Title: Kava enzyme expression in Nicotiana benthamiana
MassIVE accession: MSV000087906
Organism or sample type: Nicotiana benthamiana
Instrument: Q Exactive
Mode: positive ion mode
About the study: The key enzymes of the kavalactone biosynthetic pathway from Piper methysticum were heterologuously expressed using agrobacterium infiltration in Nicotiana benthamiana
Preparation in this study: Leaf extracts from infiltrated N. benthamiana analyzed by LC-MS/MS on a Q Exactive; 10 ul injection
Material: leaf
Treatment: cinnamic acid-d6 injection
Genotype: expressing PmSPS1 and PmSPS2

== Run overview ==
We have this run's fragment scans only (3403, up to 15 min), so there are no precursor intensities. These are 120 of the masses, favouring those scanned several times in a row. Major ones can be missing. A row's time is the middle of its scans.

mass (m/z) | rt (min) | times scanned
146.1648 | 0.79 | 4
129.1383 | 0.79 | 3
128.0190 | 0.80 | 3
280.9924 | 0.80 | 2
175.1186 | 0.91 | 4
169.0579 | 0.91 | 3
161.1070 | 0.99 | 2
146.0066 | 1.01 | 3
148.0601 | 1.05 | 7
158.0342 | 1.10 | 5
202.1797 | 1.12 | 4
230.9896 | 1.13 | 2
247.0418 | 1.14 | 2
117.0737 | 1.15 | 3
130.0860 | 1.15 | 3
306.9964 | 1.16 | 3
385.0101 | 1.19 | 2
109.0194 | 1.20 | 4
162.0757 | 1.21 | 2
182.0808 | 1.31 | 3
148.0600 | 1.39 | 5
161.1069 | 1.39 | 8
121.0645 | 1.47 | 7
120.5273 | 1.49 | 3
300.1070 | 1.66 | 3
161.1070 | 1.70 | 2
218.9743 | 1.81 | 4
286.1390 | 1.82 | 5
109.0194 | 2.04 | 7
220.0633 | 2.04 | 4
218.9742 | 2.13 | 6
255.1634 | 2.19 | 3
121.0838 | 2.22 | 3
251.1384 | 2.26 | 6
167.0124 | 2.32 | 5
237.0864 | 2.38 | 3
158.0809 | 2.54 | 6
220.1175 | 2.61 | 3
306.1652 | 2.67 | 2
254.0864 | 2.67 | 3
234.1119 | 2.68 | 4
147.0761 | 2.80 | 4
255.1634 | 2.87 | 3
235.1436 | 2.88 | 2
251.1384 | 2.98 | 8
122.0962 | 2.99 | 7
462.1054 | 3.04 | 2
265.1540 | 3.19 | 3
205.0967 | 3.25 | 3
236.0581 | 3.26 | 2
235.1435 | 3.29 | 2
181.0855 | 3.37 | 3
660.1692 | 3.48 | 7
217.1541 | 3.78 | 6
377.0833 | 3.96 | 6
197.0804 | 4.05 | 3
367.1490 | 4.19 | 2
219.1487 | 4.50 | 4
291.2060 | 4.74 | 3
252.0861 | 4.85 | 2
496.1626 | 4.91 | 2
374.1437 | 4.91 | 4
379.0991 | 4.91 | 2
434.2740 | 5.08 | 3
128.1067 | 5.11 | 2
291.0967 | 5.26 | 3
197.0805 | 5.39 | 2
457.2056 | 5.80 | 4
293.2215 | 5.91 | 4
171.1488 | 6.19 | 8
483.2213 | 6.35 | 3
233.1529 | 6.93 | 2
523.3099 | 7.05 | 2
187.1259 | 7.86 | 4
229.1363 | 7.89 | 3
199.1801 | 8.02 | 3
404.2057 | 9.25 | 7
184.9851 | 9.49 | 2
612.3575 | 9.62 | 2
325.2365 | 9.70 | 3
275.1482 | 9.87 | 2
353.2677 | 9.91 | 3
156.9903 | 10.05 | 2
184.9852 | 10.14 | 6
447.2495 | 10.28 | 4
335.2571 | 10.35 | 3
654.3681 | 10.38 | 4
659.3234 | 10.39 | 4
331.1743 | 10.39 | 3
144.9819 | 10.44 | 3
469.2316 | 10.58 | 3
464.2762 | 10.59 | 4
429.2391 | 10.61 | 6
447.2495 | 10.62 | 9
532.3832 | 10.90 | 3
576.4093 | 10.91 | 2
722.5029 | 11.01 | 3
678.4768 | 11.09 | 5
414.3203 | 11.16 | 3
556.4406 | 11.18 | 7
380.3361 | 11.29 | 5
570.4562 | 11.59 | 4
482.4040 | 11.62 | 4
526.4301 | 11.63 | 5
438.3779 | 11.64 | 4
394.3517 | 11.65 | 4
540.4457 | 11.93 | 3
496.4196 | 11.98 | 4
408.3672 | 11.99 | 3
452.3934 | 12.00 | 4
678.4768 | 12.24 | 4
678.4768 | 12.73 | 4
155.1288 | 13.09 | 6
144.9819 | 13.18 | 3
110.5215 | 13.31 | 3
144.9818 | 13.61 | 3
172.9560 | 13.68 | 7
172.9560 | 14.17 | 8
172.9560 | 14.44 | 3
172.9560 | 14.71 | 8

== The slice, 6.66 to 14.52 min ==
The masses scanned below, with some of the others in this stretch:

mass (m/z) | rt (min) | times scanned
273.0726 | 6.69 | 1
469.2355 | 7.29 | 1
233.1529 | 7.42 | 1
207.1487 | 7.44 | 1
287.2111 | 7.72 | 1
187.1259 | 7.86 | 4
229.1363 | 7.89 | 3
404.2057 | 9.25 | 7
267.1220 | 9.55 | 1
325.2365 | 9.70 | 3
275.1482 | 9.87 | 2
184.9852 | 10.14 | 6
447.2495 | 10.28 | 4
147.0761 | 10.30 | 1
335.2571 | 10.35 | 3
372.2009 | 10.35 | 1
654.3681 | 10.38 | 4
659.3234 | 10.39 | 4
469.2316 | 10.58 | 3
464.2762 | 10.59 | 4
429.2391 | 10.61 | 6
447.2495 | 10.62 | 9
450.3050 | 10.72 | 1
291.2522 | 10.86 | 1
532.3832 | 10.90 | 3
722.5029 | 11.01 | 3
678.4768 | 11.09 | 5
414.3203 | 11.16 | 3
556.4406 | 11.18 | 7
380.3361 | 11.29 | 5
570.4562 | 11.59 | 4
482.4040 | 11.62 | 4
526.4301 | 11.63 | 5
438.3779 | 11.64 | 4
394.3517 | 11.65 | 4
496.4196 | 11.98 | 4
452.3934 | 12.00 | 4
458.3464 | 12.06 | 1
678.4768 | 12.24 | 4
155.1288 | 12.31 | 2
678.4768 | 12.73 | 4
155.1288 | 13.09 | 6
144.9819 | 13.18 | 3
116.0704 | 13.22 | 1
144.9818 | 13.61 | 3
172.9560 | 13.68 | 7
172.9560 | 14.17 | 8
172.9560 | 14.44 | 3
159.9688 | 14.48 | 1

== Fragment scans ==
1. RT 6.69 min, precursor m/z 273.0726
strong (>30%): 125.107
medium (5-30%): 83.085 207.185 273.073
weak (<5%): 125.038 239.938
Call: The ion is C13H14NaO5+. Another ion of the same compound would help confirm this. Some main peaks are unassigned, so the spectrum may be mixed.

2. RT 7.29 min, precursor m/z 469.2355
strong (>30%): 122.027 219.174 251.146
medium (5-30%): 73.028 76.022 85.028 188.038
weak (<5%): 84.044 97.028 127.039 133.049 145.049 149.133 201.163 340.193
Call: Formula candidates: C23H37N2O6S+ 0.71. Assuming C23H37N2O6S+: peaks explained: 340.193 C18H30NO3S+, 251.146 C15H23OS+, 219.174 C15H23O+, 201.163 C15H21+, 188.038 C7H10NO3S+, 145.049 C6H9O4+, 133.049 C5H9O4+, 122.027 C3H8NO2S+, 97.028 C5H5O2+, 85.028 C4H5O2+, 84.044 C4H6NO+, 76.022 C2H6NS+, 73.028 C3H5O2+. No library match.

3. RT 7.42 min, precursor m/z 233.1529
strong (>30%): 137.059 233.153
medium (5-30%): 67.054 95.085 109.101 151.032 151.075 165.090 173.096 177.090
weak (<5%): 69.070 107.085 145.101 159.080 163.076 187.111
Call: C15H21O2+; most likely C15H20O2 as [M+H]+. No structure assigned. Confidence 0.72.
Annotated peaks:
- m/z 67.054 C5H7+
- m/z 95.085 C7H11+
- m/z 109.101 C8H13+
- m/z 137.059 C8H9O2+ (C7H12 lost)
- m/z 151.075 C9H11O2+ (C6H10 lost)
- m/z 159.080 C11H11O+ (C4H10O lost)
- m/z 163.076 C10H11O2+ (C5H10 lost)
- m/z 165.090 C10H13O2+ (C5H8 lost)
- m/z 173.096 C12H13O+ (C3H8O lost)
- m/z 177.090 C11H13O2+ (C4H8 lost)
- m/z 233.153 precursor

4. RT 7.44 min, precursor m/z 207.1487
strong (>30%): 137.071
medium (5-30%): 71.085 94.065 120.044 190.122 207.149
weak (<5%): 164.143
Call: C12H19N2O+; most likely C12H18N2O as [M+H]+. No structure assigned. Confidence 1.00. Likely class: Benzene and substituted derivatives.
Possible structures for C12H18N2O [M+H]+ (probability):
- 4-(3-methylbutan-2-ylamino)benzamide, CC(C)C(C)Nc1ccc(C(N)=O)cc1 (0.14)
- something else (0.86)
Annotated peaks:
- m/z 71.085 C5H11+
- m/z 94.065 C6H8N+
- m/z 120.044 C7H6NO+ (C5H13N lost)
- m/z 137.071 C7H9N2O+ (C5H10 lost)
- m/z 190.122 C12H16NO+ (NH3 lost)
- m/z 207.149 precursor

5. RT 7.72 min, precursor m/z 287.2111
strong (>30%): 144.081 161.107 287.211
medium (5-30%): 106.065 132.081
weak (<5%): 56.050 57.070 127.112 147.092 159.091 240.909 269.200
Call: C18H27N2O+; most likely C18H26N2O as [M+H]+. No structure assigned. Confidence 0.73. Likely class: Pyridines and derivatives.
Possible structures for C18H26N2O [M+H]+ (probability):
- CCCCCCCC(=O)N1CC=CCC1c1cccnc1 (0.48)
- something else (0.52)
Annotated peaks:
- m/z 56.050 C3H6N+
- m/z 57.070 C4H9+
- m/z 106.065 C7H8N+
- m/z 132.081 C9H10N+
- m/z 144.081 C10H10N+
- m/z 161.107 C10H13N2+
- m/z 287.211 precursor

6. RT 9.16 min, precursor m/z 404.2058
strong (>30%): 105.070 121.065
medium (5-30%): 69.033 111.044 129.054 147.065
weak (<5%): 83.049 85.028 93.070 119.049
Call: C22H30NO6+; most likely C22H26O6 as [M+NH4]+. No structure assigned. Confidence 0.98.
Possible structures for C22H26O6 [M+NH4]+ (probability):
- Cc1ccc(C2OC3COC(c4ccc(C)cc4)OC3C(C(O)CO)O2)cc1 (0.47)
- Cc1ccc(C2OCC(C(O)C(O)C3COC(c4ccc(C)cc4)O3)O2)cc1 (0.09)
- Cc1ccccc1C1OC2COC(c3ccccc3C)OC2C(C(O)CO)O1 (0.04)
- Cc1ccc(C2OCC(C3OC(c4ccc(C)cc4)OC3C(O)CO)O2)cc1 (0.03)
- something else (0.37)
Annotated peaks:
- m/z 69.033 C4H5O+
- m/z 93.070 C7H9+
- m/z 105.070 C8H9+
- m/z 111.044 C6H7O2+
- m/z 121.065 C8H9O+
- m/z 129.054 C6H9O3+
- m/z 147.065 C6H11O4+

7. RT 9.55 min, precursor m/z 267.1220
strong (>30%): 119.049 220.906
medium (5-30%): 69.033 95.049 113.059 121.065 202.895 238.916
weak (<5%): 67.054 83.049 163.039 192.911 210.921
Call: C14H19O5+; most likely C14H18O5 as [M+H]+. No structure assigned. Confidence 0.94. Likely class: Benzene and substituted derivatives.
Annotated peaks:
- m/z 69.033 C4H5O+
- m/z 95.049 C6H7O+
- m/z 113.059 C6H9O2+
- m/z 119.049 C8H7O+
- m/z 121.065 C8H9O+

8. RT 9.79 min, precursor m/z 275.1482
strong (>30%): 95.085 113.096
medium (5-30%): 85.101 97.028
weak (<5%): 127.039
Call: The ion is C13H23O6+. Confidence 0.99.
Annotated peaks:
- m/z 85.101 C6H13+
- m/z 95.085 C7H11+
- m/z 97.028 C5H5O2+
- m/z 113.096 C7H13O+

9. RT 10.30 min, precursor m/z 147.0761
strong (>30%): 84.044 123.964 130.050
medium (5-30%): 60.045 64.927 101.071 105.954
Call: The ion is C5H11N2O3+. Confidence 1.00. Likely class: Carboxylic acids and derivatives.
Annotated peaks:
- m/z 60.045 C2H6NO+ (C3H5NO2 lost)
- m/z 84.044 C4H6NO+ (CH5NO2 lost)
- m/z 101.071 C4H9N2O+ (CH2O2 lost)
- m/z 130.050 C5H8NO3+ (NH3 lost)

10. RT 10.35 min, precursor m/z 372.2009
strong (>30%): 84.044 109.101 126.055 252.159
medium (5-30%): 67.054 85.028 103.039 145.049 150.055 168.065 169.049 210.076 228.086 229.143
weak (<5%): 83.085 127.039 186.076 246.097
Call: Ion formula probably C18H30NO7+. Confidence 0.69.
Annotated peaks:
- m/z 67.054 C5H7+
- m/z 83.085 C6H11+
- m/z 84.044 C4H6NO+
- m/z 85.028 C4H5O2+
- m/z 103.039 C4H7O3+
- m/z 109.101 C8H13+
- m/z 126.055 C6H8NO2+
- m/z 127.039 C6H7O3+
- m/z 145.049 C6H9O4+
- m/z 150.055 C8H8NO2+
- m/z 168.065 C8H10NO3+
- m/z 169.049 C8H9O4+
- m/z 186.076 C8H12NO4+
- m/z 210.076 C10H12NO4+
- m/z 228.086 C10H14NO5+
- m/z 229.143 C12H21O4+
- m/z 246.097 C10H16NO6+
- m/z 252.159 C14H22NO3+

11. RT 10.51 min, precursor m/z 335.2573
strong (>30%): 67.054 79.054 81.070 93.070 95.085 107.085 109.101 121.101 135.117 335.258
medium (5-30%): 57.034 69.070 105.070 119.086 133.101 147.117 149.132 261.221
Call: The ion is C21H35O3+. Confidence 1.00.
Annotated peaks:
- m/z 57.034 C3H5O+
- m/z 67.054 C5H7+
- m/z 69.070 C5H9+
- m/z 79.054 C6H7+
- m/z 81.070 C6H9+
- m/z 93.070 C7H9+
- m/z 95.085 C7H11+
- m/z 105.070 C8H9+
- m/z 107.085 C8H11+
- m/z 109.101 C8H13+
- m/z 119.086 C9H11+
- m/z 121.101 C9H13+
- m/z 133.101 C10H13+
- m/z 135.117 C10H15+
- m/z 147.117 C11H15+
- m/z 149.132 C11H17+
- m/z 261.221 C18H29O+ (C3H6O2 lost)
- m/z 335.258 precursor

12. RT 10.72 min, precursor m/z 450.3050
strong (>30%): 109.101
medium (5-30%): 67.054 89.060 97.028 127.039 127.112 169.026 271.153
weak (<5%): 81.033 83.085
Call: C22H44NO8+; most likely C22H40O8 as [M+NH4]+. No structure assigned. Confidence 0.96.
Annotated peaks:
- m/z 67.054 C5H7+
- m/z 81.033 C5H5O+
- m/z 83.085 C6H11+
- m/z 89.060 C4H9O2+
- m/z 97.028 C5H5O2+
- m/z 109.101 C8H13+
- m/z 127.039 C6H7O3+
- m/z 127.112 C8H15O+

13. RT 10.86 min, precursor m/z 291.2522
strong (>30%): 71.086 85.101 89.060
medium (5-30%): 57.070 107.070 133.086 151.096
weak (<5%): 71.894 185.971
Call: [M+H]+ of C16H34O4; a weak lead is 2-[2-(2-decoxyethoxy)ethoxy]ethanol, CCCCCCCCCCOCCOCCOCCO or something close to it. Confidence 0.54. Likely class: Organooxygen compounds.
Annotated peaks:
- m/z 57.070 C4H9+
- m/z 71.086 C5H11+
- m/z 85.101 C6H13+
- m/z 107.070 C4H11O3+
- m/z 151.096 C6H15O4+

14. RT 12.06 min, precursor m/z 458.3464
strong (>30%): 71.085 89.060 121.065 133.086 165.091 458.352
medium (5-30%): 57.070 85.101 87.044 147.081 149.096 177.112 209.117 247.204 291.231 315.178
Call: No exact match. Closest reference: MG 18:3 ([M+NH4]+ 370.2952), shifted by +88.0524 (+C4H8O2). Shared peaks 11, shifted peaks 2. That gives C25H44O6 ([M+NH4]+). The scaffold is a hypothesis.
Annotated peaks:
- m/z 57.070 C4H9+
- m/z 71.085 C5H11+
- m/z 85.101 C6H13+
- m/z 121.065 C8H9O+
- m/z 147.081 C10H11O+
- m/z 165.091 C10H13O2+
- m/z 209.117 C12H17O3+
- m/z 247.204 C17H27O+
- m/z 458.352 precursor

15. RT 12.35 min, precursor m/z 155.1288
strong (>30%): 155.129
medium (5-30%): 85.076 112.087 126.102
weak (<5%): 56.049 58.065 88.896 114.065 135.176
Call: C7H15N4+; most likely C7H14N4 as [M+H]+. No structure assigned. Confidence 0.99.
Possible structures (probability):
- 1,3,6,8-tetrazatricyclo[4.3.1.13,8]undecane, C1CN2CN3CN1CN(C2)C3 as [M+H]+ (0.19)
- 2-methyl-1,3,5,7-tetrazatricyclo[3.3.1.13,7]decane, CC1N2CN3CN(C2)CN1C3 as [M+H]+ (0.13)
- 1-methyl-3,5,7-triaza-1-azoniatricyclo[3.3.1.13,7]decane, C[N+]12CN3CN(CN(C3)C1)C2 as [M]+ (0.04)
- something else (0.64)
Annotated peaks:
- m/z 56.049 C3H6N+ (C4H9N3 lost)
- m/z 58.065 C3H8N+ (C4H7N3 lost)
- m/z 85.076 C4H9N2+ (C3H6N2 lost)
- m/z 112.087 C5H10N3+ (C2H5N lost)
- m/z 126.102 C6H12N3+ (CH3N lost)
- m/z 155.129 precursor

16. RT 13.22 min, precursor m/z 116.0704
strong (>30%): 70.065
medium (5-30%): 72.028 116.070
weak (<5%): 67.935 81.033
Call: C5H10NO2+; most likely C5H9NO2 as [M+H]+. No structure assigned. Confidence 0.98. Likely class: Carboxylic acids and derivatives.
Possible structures for C5H9NO2 [M+H]+ (probability):
- Proline, O=C(O)C1CCCN1 (0.34)
- Allylglycine, C=CCC(N)C(=O)O (0.09)
- something else (0.57)
Annotated peaks:
- m/z 70.065 C4H8N+ (CH2O2 lost)
- m/z 116.070 precursor

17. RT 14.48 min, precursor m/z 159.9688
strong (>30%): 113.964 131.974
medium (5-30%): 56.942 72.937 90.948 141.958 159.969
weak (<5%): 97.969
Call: Reads as inorganic or metal-containing ion. Confidence 0.80.

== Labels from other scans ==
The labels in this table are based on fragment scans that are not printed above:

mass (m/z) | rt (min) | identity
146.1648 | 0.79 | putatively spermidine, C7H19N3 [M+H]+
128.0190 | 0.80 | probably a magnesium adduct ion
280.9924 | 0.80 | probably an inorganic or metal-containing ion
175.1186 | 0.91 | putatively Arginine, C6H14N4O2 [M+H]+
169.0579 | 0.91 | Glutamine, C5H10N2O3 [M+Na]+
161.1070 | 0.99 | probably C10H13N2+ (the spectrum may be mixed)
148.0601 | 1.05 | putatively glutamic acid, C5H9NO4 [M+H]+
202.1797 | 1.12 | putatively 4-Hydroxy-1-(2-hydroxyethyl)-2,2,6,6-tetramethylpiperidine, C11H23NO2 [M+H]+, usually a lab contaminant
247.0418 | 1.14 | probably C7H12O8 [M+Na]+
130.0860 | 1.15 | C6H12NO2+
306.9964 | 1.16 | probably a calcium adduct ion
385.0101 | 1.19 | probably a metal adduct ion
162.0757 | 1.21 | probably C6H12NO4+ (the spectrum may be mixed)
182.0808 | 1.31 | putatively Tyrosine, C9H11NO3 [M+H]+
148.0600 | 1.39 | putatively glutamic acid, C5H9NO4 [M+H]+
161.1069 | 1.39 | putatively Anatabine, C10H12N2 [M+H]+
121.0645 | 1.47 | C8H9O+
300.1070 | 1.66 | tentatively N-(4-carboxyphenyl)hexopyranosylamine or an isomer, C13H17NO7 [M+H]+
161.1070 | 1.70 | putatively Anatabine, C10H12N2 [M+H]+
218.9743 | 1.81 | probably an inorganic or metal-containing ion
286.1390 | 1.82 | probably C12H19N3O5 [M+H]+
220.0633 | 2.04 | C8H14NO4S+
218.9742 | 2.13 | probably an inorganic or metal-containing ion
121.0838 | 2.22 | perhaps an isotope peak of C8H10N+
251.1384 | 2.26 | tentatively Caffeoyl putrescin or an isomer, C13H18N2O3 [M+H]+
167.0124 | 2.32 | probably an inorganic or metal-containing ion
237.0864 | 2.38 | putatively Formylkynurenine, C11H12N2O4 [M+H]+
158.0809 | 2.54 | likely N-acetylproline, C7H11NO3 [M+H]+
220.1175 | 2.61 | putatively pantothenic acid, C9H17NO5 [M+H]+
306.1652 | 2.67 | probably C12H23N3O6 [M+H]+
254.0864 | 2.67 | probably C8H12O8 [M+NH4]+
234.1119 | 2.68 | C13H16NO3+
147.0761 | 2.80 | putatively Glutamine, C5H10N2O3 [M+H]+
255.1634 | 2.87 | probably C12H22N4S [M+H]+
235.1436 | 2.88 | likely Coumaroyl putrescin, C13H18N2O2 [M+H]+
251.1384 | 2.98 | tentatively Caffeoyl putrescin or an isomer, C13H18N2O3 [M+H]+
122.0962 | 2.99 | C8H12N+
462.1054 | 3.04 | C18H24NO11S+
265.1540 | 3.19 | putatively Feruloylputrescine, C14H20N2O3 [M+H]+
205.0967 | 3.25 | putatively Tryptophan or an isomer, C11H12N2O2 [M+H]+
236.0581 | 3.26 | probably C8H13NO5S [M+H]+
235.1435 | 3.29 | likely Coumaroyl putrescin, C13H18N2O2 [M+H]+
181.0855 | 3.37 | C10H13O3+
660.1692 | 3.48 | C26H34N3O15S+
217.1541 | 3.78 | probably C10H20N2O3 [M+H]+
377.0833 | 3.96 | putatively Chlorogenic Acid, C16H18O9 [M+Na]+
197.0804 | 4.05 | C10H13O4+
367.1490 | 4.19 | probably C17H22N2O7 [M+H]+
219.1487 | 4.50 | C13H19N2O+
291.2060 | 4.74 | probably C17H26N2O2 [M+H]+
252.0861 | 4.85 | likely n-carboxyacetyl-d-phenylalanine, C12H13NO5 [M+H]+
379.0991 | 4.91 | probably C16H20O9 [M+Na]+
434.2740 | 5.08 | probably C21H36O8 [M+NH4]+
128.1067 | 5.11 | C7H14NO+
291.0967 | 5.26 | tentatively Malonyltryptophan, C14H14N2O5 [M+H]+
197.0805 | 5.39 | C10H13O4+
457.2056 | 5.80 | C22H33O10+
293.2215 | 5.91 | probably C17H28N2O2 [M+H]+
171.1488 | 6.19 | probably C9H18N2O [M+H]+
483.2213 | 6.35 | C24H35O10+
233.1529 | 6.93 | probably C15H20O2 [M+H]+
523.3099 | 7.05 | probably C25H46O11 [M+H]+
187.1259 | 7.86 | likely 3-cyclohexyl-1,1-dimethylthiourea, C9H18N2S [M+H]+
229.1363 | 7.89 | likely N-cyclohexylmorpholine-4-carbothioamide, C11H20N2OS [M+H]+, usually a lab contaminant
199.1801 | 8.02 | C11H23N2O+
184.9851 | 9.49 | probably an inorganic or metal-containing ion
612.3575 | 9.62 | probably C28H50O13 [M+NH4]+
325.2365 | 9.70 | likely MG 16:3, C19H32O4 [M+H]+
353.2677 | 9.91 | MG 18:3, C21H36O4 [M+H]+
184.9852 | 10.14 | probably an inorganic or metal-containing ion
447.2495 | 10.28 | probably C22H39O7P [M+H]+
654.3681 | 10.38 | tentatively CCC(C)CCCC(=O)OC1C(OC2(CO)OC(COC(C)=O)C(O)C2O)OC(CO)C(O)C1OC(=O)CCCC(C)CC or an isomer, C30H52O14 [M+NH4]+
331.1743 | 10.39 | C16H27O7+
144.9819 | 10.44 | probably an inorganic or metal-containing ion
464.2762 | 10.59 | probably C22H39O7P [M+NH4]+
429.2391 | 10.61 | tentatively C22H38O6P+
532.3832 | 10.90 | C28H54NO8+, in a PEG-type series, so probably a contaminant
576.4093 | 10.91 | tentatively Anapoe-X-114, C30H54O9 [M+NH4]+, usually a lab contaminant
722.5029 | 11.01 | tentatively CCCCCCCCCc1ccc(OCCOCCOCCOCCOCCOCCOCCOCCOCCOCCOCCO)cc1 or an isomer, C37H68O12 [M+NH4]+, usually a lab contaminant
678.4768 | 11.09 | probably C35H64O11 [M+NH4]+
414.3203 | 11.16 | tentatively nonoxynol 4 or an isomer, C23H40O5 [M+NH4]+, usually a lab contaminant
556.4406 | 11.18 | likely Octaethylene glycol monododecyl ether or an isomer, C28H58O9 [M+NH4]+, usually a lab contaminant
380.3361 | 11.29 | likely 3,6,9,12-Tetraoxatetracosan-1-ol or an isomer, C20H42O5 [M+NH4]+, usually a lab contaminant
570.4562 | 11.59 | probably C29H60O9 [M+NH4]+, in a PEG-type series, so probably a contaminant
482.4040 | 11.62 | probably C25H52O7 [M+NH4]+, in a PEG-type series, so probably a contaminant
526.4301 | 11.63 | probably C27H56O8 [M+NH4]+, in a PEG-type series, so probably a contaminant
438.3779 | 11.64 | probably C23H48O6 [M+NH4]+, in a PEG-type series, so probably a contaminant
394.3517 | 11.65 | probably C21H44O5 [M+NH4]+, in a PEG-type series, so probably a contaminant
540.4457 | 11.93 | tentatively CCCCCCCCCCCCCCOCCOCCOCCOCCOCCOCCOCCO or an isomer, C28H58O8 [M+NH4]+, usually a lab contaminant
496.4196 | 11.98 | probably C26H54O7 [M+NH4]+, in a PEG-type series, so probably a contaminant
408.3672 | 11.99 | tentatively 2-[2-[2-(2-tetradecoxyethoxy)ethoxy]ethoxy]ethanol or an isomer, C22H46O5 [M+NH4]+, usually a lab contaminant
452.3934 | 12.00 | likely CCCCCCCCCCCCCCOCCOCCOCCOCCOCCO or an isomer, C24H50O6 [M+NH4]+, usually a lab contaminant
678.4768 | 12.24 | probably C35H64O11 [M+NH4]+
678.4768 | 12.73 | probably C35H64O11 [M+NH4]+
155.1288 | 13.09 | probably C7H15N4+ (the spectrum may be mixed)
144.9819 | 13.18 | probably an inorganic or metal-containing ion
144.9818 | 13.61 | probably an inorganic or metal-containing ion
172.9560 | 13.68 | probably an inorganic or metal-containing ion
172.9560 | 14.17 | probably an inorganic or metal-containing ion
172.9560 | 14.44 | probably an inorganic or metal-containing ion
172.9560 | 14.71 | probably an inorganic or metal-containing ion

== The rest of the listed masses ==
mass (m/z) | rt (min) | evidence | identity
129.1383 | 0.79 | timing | probably [M+H-NH3]+ of the molecule that gives 146.1648 (putatively spermidine)
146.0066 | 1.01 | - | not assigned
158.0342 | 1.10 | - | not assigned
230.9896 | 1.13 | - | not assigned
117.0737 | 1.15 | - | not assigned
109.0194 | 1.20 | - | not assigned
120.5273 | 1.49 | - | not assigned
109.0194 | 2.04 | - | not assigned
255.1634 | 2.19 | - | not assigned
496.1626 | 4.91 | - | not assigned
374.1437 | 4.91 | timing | probably [M+NH4]+ of the molecule that gives 379.0991 (C16H20O9)
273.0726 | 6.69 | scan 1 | probably C13H14NaO5+ (the spectrum may be mixed)
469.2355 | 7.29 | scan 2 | not assigned
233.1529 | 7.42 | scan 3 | probably C15H20O2 [M+H]+
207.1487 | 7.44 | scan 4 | probably C12H18N2O [M+H]+
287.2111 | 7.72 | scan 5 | probably C18H26N2O [M+H]+
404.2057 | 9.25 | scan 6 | probably C22H26O6 [M+NH4]+
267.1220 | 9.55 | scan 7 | probably C14H18O5 [M+H]+
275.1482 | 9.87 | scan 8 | C13H23O6+
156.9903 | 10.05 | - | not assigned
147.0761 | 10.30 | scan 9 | C5H11N2O3+
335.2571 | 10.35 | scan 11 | C21H35O3+
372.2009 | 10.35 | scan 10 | tentatively C18H30NO7+
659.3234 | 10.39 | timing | probably [M+Na]+ of the molecule that gives 654.3681 (C30H52O14)
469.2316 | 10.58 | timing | probably [M+Na]+ of the molecule that gives 464.2762 (C22H39O7P)
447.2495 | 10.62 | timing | probably [M+H]+ of the molecule that gives 464.2762 (C22H39O7P)
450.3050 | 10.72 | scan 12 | probably C22H40O8 [M+NH4]+
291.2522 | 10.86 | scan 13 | tentatively 2-[2-(2-decoxyethoxy)ethoxy]ethanol or an isomer, C16H34O4 [M+H]+, usually a lab contaminant
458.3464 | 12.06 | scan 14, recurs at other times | probably C25H44O6 [M+NH4]+ (perhaps background, or a peak's tail)
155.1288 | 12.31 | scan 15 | probably C7H14N4 [M+H]+
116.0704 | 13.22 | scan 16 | probably C5H9NO2 [M+H]+
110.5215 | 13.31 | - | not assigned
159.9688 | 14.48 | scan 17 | probably an inorganic or metal-containing ion

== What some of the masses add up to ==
- At 0.79 min, 2 masses probably come from one molecule, putatively spermidine (C7H19N3): 146.1648 [M+H]+ and 129.1383 [M+H-NH3]+.
- At 4.91 min, 2 masses probably come from one molecule, C16H20O9: 379.0991 [M+Na]+ and 374.1437 [M+NH4]+.
- At 10.38 min, 2 masses probably come from one molecule, tentatively CCC(C)CCCC(=O)OC1C(OC2(CO)OC(COC(C)=O)C(O)C2O)OC(CO)C(O)C1OC(=O)CCCC(C)CC or an isomer (C30H52O14): 654.3681 [M+NH4]+ and 659.3234 [M+Na]+.
- At 10.59 min, 3 masses probably come from one molecule, C22H39O7P: 464.2762 [M+NH4]+, 447.2495 [M+H]+ and 469.2316 [M+Na]+.